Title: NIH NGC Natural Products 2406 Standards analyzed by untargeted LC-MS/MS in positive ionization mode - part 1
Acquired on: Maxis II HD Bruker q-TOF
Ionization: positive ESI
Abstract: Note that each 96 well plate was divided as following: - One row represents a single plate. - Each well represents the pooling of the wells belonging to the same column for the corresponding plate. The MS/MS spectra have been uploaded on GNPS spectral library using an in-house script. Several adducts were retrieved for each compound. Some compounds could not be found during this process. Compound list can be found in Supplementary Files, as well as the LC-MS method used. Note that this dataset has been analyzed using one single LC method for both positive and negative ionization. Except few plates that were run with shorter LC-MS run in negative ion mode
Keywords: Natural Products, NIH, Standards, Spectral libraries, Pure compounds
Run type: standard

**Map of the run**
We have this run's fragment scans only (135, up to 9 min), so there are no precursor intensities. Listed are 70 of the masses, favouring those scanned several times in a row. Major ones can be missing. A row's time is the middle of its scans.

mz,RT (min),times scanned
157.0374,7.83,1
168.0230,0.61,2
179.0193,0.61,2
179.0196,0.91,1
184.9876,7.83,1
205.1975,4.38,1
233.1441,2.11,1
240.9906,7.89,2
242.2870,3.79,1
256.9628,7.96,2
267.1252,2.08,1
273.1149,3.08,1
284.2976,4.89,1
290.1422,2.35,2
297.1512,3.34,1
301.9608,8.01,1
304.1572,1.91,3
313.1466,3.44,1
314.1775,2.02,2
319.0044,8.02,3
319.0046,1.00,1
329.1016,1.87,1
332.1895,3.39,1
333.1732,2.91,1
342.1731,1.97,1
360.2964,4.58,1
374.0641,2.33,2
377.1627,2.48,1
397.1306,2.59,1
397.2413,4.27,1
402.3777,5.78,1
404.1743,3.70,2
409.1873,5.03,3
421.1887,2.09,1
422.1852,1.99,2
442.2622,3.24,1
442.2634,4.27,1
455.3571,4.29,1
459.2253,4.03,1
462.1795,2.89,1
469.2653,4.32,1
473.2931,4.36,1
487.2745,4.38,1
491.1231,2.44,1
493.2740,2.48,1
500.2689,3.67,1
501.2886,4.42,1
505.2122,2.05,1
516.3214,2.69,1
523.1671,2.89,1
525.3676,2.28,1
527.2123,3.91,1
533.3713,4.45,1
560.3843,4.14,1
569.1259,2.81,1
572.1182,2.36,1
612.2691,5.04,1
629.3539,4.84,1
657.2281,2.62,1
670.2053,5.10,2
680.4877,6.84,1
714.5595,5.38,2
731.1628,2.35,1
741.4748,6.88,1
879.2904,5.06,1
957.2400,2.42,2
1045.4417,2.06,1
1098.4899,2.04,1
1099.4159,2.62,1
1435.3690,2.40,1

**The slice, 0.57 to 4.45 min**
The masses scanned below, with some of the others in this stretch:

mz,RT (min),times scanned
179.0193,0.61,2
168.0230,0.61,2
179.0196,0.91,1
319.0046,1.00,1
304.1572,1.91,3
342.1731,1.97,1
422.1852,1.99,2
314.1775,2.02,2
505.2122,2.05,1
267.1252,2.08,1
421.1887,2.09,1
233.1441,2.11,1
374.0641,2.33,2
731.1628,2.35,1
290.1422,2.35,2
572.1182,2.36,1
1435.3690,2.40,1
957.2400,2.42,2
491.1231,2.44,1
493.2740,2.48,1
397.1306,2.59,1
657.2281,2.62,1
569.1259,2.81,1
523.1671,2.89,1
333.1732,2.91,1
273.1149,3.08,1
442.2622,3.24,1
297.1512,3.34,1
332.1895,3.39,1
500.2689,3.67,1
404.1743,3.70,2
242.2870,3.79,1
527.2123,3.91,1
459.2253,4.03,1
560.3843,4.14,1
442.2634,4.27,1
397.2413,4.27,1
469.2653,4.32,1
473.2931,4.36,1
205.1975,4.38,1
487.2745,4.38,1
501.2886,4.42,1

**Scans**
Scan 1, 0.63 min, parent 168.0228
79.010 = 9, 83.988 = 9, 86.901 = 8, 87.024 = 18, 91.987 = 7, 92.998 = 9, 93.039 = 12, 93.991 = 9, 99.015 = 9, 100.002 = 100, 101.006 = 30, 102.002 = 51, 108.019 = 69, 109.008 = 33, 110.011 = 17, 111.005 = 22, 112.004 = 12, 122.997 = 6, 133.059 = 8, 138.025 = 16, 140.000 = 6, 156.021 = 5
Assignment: Reads as magnesium adduct ion (MgC5H8N2OS+). Confidence 0.67.

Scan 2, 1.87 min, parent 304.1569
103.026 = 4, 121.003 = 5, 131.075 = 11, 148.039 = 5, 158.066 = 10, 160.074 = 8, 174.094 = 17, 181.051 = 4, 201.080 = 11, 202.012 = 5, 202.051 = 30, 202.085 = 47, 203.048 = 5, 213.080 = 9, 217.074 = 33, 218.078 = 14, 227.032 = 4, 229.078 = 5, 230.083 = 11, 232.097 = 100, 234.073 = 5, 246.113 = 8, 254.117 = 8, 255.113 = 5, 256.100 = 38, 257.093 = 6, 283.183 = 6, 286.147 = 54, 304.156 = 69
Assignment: Likely formula C17H21NO4 ([M+H]+, ion C17H22NO4+). Confidence 0.77.
Fragment ions:
- 304.156 C17H22NO4+ precursor
- 256.100 C15H14NO3+
- 254.117 C16H16NO2+
- 246.113 C14H16NO3+
- 232.097 C13H14NO3+
- 230.083 C13H12NO3+
- 202.085 C12H12NO2+
- 202.051 C11H8NO3+
- 181.051 C9H9O4+
- 160.074 C10H10NO+
- 148.039 C8H6NO2+
Possible structures for C17H21NO4 [M+H]+ (probability):
- orixalone A, COc1c(CC(=O)C(C)C)c(=O)n(C)c2c(OC)cccc12 0.16
- COc1c(CC2OC2(C)C)c(=O)n(C)c2c(OC)cccc12 (in silico) 0.06
- COc1nc2c(OC)cccc2c(OC)c1CC1OC1(C)C 0.05
- something else 0.73

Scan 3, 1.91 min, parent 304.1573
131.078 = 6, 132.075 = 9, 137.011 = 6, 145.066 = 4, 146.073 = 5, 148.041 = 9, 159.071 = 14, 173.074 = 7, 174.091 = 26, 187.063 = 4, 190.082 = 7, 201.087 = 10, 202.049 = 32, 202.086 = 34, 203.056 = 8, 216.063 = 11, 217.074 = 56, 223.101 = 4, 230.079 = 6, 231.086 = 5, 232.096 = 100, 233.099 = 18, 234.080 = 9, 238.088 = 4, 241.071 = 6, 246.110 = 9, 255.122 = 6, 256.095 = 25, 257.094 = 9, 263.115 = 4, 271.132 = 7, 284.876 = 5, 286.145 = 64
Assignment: Tentative composition C17H22NO4+. Confidence 0.58.
Fragment ions:
- 286.145 C17H20NO3+
- 256.095 C15H14NO3+
- 246.110 C14H16NO3+
- 238.088 C15H12NO2+
- 232.096 C13H14NO3+
- 230.079 C13H12NO3+
- 202.086 C12H12NO2+
- 202.049 C11H8NO3+
- 174.091 C11H12NO+
- 148.041 C8H6NO2+
- 145.066 C10H9O+

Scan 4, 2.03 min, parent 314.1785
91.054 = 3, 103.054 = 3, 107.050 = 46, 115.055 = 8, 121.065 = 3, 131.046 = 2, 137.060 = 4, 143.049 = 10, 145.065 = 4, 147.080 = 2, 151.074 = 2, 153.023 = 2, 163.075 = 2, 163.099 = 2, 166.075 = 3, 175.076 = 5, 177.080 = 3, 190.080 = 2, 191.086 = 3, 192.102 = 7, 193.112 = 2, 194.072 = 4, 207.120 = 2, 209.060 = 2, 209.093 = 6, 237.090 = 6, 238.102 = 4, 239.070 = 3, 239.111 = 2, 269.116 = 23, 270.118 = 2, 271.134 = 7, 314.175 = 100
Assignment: Tentatively Lotusine, COc1cc2c(cc1O)CC[N+](C)(C)C2Cc1ccc(O)cc1 or a related isomer (C19H24NO3, [M]+). Confidence 0.56. Class: Isoquinolines and derivatives.
Fragment ions:
- 314.175 C19H24NO3+ precursor
- 271.134 C17H19O3+
- 269.116 C17H17O3+
- 237.090 C16H13O2+
- 192.102 C11H14NO2+
- 175.076 C11H11O2+
- 163.075 C10H11O2+
- 151.074 C9H11O2+
- 147.080 C10H11O+
- 145.065 C10H9O+
- 143.049 C10H7O+
- 137.060 C8H9O2+
- 121.065 C8H9O+
- 115.055 C9H7+
- 107.050 C7H7O+
- 103.054 C8H7+
- 91.054 C7H7+
Possible structures for C19H24NO3 [M]+ (probability):
- Lotusine, COc1cc2c(cc1O)CC[N+](C)(C)C2Cc1ccc(O)cc1 0.06
- Oblongine, COc1ccc2c(c1O)C(Cc1ccc(O)cc1)[N+](C)(C)CC2 0.04
- something else 0.90

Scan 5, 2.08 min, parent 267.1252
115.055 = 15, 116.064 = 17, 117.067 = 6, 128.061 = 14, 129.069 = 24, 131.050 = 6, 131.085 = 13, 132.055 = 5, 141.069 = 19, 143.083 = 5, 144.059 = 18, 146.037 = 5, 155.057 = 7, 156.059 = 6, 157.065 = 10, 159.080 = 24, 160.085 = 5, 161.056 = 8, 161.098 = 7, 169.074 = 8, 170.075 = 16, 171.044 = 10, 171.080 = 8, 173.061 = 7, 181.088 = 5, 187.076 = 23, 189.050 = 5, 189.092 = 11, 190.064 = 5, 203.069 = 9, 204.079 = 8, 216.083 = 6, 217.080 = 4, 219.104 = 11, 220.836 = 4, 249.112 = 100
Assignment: Likely formula C14H18O5 ([M+H]+, ion C14H19O5+). Confidence 0.95.
Fragment ions:
- 249.112 C14H17O4+
- 219.104 C13H15O3+
- 203.069 C12H11O3+
- 189.092 C12H13O2+
- 187.076 C12H11O2+
- 181.088 C10H13O3+
- 173.061 C11H9O2+
- 171.044 C11H7O2+
- 159.080 C11H11O+
- 157.065 C11H9O+
- 141.069 C11H9+
- 131.085 C10H11+
- 131.050 C9H7O+
- 129.069 C10H9+
- 115.055 C9H7+

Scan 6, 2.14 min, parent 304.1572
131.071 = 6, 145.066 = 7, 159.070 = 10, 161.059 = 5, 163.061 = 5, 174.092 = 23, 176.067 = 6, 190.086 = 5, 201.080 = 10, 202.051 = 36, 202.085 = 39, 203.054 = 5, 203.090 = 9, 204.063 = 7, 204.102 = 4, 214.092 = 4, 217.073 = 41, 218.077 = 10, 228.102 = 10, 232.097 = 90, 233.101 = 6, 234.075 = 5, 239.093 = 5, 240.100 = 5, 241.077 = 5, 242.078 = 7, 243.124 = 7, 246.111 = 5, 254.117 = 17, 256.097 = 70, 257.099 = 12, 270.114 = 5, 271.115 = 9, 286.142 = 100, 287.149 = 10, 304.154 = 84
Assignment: Likely formula C17H21NO4 ([M+H]+, ion C17H22NO4+). Confidence 0.77.
Fragment ions:
- 304.154 C17H22NO4+ precursor
- 286.142 C17H20NO3+
- 270.114 C16H16NO3+
- 256.097 C15H14NO3+
- 254.117 C16H16NO2+
- 246.111 C14H16NO3+
- 240.100 C15H14NO2+
- 234.075 C12H12NO4+
- 232.097 C13H14NO3+
- 228.102 C14H14NO2+
- 204.102 C12H14NO2+
- 202.085 C12H12NO2+
- 202.051 C11H8NO3+
- 190.086 C11H12NO2+
- 174.092 C11H12NO+
- 161.059 C10H9O2+
- 145.066 C10H9O+
- 131.071 C6H11O3+
Possible structures for C17H21NO4 [M+H]+ (probability):
- orixalone A, COc1c(CC(=O)C(C)C)c(=O)n(C)c2c(OC)cccc12 0.16
- COc1c(CC2OC2(C)C)c(=O)n(C)c2c(OC)cccc12 (in silico) 0.06
- COc1nc2c(OC)cccc2c(OC)c1CC1OC1(C)C 0.05
- something else 0.73

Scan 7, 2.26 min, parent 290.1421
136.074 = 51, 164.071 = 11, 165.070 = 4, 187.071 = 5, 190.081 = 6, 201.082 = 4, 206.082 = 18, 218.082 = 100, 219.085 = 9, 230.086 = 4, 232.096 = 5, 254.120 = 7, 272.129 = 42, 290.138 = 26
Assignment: Likely formula C16H19NO4 ([M+H]+, ion C16H20NO4+). Confidence 0.77. Class: Quinolines and derivatives.
Fragment ions:
- 290.138 C16H20NO4+ precursor
- 272.129 C16H18NO3+
- 254.120 C16H16NO2+
- 232.096 C13H14NO3+
- 218.082 C12H12NO3+
- 206.082 C11H12NO3+
- 165.070 C13H9+
- 164.071 C9H10NO2+
- 136.074 C8H10NO+
Possible structures for C16H19NO4 [M+H]+ (probability):
- COc1cccc2c(=O)c3c(n(C)c12)OC(C)(C)C(O)C3 0.15
- Balfourodine, COc1cccc2c(=O)c3c(n(C)c12)OC(C(C)(C)O)C3 0.14
- COc1ccc2c(c1)c(=O)c1c(n2C)OC(C)(C)C(O)C1 0.07
- COc1ccc2c(c1)c1c(c(=O)n2C)CC(C(C)(C)O)O1 0.07
- COc1ccc2c(c1)c1c(c(=O)n2C)CC(O)C(C)(C)O1 0.06
- something else 0.51

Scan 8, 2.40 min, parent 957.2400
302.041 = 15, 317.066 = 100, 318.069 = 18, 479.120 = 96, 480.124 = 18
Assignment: The ion is C44H45O24+. Confidence 0.97. Class: Flavonoids.
Fragment ions:
- 317.066 C16H13O7+

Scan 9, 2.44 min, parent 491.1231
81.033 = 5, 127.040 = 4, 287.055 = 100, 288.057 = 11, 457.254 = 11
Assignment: Likely formula C23H22O12 ([M+H]+, ion C23H23O12+). Confidence 0.82. Class: Flavonoids.
Fragment ions:
- 287.055 C15H11O6+
- 127.040 C6H7O3+
- 81.033 C5H5O+

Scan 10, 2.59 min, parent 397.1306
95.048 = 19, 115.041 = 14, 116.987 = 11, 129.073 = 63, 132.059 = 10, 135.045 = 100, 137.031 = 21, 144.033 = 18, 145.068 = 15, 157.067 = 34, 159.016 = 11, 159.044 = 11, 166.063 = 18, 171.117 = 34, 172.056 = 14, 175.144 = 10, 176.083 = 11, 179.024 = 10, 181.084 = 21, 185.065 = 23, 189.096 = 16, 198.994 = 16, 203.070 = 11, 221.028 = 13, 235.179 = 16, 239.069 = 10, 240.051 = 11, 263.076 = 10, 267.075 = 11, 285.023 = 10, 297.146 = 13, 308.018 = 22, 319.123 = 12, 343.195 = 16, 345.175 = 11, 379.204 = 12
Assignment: Tentative composition C22H21O7+. A better scan would help confirm this. Much of the strong signal is not assigned to this ion.

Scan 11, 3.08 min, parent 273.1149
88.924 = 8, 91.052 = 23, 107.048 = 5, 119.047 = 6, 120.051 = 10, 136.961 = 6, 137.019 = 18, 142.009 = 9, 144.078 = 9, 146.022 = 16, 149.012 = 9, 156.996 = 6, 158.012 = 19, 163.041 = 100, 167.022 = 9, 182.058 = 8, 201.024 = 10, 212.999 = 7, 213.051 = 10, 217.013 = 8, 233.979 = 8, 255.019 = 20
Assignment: Tentative composition C16H17O4+. A better scan would help confirm this. Confidence 0.79.
Fragment ions:
- 163.041 C9H7O3+
- 107.048 C7H7O+
- 91.052 C7H7+

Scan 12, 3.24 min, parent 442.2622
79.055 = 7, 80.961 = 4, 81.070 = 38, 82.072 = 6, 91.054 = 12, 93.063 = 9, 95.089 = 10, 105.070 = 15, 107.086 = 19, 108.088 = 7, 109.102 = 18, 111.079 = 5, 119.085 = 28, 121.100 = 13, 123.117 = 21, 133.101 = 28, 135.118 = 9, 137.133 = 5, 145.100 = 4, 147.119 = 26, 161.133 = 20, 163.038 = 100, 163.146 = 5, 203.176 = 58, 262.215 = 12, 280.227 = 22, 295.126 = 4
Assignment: Tentative composition C26H36NO5+. Confidence 0.60.
Fragment ions:
- 280.227 C17H30NO2+
- 262.215 C17H28NO+
- 163.038 C9H7O3+
- 161.133 C12H17+
- 147.119 C11H15+
- 145.100 C11H13+
- 137.133 C10H17+
- 135.118 C10H15+
- 133.101 C10H13+
- 123.117 C9H15+
- 121.100 C9H13+
- 119.085 C9H11+
- 111.079 C7H11O+
- 109.102 C8H13+
- 107.086 C8H11+
- 105.070 C8H9+
- 91.054 C7H7+
- 81.070 C6H9+
- 79.055 C6H7+
Possible structures for C26H35NO5 [M+H]+ (probability):
- CC(C)=C1CCC(C)C(C)(COc2ccc3ccc(=O)oc3c2)C1CCC(=O)NCCO 0.10
- something else 0.90

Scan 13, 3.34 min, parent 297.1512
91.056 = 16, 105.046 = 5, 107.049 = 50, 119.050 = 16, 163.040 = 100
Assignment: Tentative composition C19H21O3+. Possibly formed in the source. Confidence 0.51.
Fragment ions:
- 163.040 C9H7O3+
- 119.050 C8H7O+
- 107.049 C7H7O+
- 91.056 C7H7+

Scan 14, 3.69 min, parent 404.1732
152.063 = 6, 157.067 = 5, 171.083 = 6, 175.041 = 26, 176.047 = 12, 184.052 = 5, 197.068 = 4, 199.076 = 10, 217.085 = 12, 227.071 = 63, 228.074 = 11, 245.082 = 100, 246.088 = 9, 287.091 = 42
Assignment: CC=C(C)C(=O)OC1C(OC(C)=O)c2c(ccc3ccc(=O)oc23)OC1(C)C or a close isomer (C21H22O7, [M+NH4]+). Confidence 0.95. Class: Coumarins and derivatives.
Fragment ions:
- 287.091 C16H15O5+
- 245.082 C14H13O4+
- 227.071 C14H11O3+
- 217.085 C13H13O3+
- 199.076 C13H11O2+
- 175.041 C10H7O3+

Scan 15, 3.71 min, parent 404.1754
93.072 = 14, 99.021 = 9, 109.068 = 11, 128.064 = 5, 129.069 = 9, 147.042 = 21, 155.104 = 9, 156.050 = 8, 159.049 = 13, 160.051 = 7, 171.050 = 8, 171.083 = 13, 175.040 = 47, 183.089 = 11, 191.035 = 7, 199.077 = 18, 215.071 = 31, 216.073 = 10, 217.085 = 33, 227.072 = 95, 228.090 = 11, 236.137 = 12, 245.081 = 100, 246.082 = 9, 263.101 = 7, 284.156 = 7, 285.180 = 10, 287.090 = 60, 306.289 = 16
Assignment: Tentatively CC=C(C)C(=O)OC1c2c(ccc3ccc(=O)oc23)OC(C)(C)C1OC(C)=O (C21H22O7, [M+NH4]+). Confidence 0.58. Class: Coumarins and derivatives.
Fragment ions:
- 287.090 C16H15O5+
- 245.081 C14H13O4+
- 227.072 C14H11O3+
- 217.085 C13H13O3+
- 215.071 C13H11O3+
- 199.077 C13H11O2+
- 191.035 C10H7O4+
- 175.040 C10H7O3+
- 171.050 C4H11O7+
- 156.050 C3H10NO6+
- 147.042 C9H7O2+
- 129.069 C10H9+
Possible structures for C21H22O7 [M+NH4]+ (probability):
- CC=C(C)C(=O)OC1c2c(ccc3ccc(=O)oc23)OC(C)(C)C1OC(C)=O 0.58
- Isosamidin, CC(=O)OC1C(OC(=O)C=C(C)C)c2c(ccc3ccc(=O)oc23)OC1(C)C 0.07
- CC=C(C)C(=O)OC1c2cc3ccc(=O)oc3cc2OC(C)(C)C1OC(C)=O 0.05
- something else 0.30

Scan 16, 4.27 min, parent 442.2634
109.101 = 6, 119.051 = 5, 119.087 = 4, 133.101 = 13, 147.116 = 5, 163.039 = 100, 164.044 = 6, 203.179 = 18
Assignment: Tentatively C=C1CCC2C(C)(C)C(OC(C)=O)CCC2(C)C1COc1ccc2ccc(=O)oc2c1 or a related isomer (C26H32O5, [M+NH4]+). Confidence 0.61. Class: Coumarins and derivatives.
Fragment ions:
- 203.179 C15H23+
- 163.039 C9H7O3+
- 147.116 C11H15+
- 133.101 C10H13+
- 119.087 C9H11+
- 119.051 C8H7O+
- 109.101 C8H13+
Possible structures for C26H32O5 [M+NH4]+ (probability):
- C=C1CCC2C(C)(C)C(OC(C)=O)CCC2(C)C1COc1ccc2ccc(=O)oc2c1 0.42
- C=C1CCC(OC(C)=O)C(C)(C)C1CCC(C)=CCOc1ccc2ccc(=O)oc2c1 0.07
- something else 0.51

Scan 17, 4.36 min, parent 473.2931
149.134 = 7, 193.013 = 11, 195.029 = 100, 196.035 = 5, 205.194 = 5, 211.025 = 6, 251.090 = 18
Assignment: The ion is C28H41O6+. Confidence 1.00. Class: Prenol lipids.
Fragment ions:
- 251.090 C13H15O5+
- 211.025 C9H7O6+
- 205.194 C15H25+
- 195.029 C9H7O5+
- 193.013 C9H5O5+
- 149.134 C11H17+

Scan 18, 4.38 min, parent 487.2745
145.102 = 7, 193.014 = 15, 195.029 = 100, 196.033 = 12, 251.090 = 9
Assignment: Tentative composition C28H39O7+. Confidence 0.51.
Fragment ions:
- 251.090 C13H15O5+
- 195.029 C9H7O5+
- 193.014 C9H5O5+
- 145.102 C11H13+
Possible structures for C28H38O7 [M+H]+ (probability):
- Macrocarpal N, CC(=O)CCC1C(C2C(=O)CCC2(C)C(CC(C)C)c2c(O)c(C=O)c(O)c(C=O)c2O)C1(C)C 0.22
- CC(=O)CCC1C(C2CC(C)(C(CC(C)C)c3c(O)c(C=O)c(O)c(C=O)c3O)CC2=O)C1(C)C 0.03
- something else 0.75

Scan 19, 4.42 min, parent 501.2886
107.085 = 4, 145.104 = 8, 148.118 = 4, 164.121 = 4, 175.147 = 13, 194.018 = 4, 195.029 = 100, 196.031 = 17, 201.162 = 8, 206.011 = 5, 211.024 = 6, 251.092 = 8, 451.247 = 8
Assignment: Tentative composition C29H41O7+. Confidence 0.54.
Fragment ions:
- 451.247 C28H35O5+
- 251.092 C13H15O5+
- 211.024 C9H7O6+
- 201.162 C15H21+
- 195.029 C9H7O5+
- 175.147 C13H19+
- 107.085 C8H11+

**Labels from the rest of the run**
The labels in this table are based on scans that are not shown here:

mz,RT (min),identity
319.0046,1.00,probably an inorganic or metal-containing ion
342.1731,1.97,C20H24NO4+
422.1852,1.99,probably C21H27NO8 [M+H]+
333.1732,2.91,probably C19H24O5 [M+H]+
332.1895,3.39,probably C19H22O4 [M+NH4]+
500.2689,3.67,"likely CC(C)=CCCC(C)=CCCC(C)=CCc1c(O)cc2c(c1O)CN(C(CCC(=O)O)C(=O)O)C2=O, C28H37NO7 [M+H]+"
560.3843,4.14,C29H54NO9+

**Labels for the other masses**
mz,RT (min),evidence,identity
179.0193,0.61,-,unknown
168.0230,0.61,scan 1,probably a magnesium adduct ion
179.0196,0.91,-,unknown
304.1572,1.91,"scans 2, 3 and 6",probably C17H21NO4 [M+H]+
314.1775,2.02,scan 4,"tentatively Lotusine or an isomer, C19H24NO3 [M]+"
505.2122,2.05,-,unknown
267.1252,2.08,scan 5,probably C14H18O5 [M+H]+
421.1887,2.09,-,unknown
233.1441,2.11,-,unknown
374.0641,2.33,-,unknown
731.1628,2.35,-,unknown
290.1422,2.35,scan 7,probably C16H19NO4 [M+H]+
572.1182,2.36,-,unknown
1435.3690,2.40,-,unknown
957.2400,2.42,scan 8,C44H45O24+
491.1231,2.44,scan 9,probably C23H22O12 [M+H]+
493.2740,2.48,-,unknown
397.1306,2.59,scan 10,tentatively C22H21O7+ (the spectrum may be mixed)
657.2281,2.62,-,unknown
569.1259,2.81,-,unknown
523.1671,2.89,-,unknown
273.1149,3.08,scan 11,tentatively C16H17O4+
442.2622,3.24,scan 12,tentatively C26H36NO5+
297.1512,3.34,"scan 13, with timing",probably [M+H-H2O]+ of the molecule that gives 332.1895 (C19H22O4)
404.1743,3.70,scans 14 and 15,"CC=C(C)C(=O)OC1C(OC(C)=O)c2c(ccc3ccc(=O)oc23)OC1(C)C or an isomer, C21H22O7 [M+NH4]+"
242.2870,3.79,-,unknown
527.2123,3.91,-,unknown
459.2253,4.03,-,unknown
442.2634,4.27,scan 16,"tentatively C=C1CCC2C(C)(C)C(OC(C)=O)CCC2(C)C1COc1ccc2ccc(=O)oc2c1 or an isomer, C26H32O5 [M+NH4]+"
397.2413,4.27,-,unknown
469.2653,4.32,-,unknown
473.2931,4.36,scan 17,C28H41O6+
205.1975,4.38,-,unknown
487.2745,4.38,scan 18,tentatively C28H39O7+
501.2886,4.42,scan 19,tentatively C29H41O7+

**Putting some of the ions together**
- At 3.39 min, 2 masses probably come from one molecule, C19H22O4: 332.1895 [M+NH4]+ and 297.1512 [M+H-H2O]+.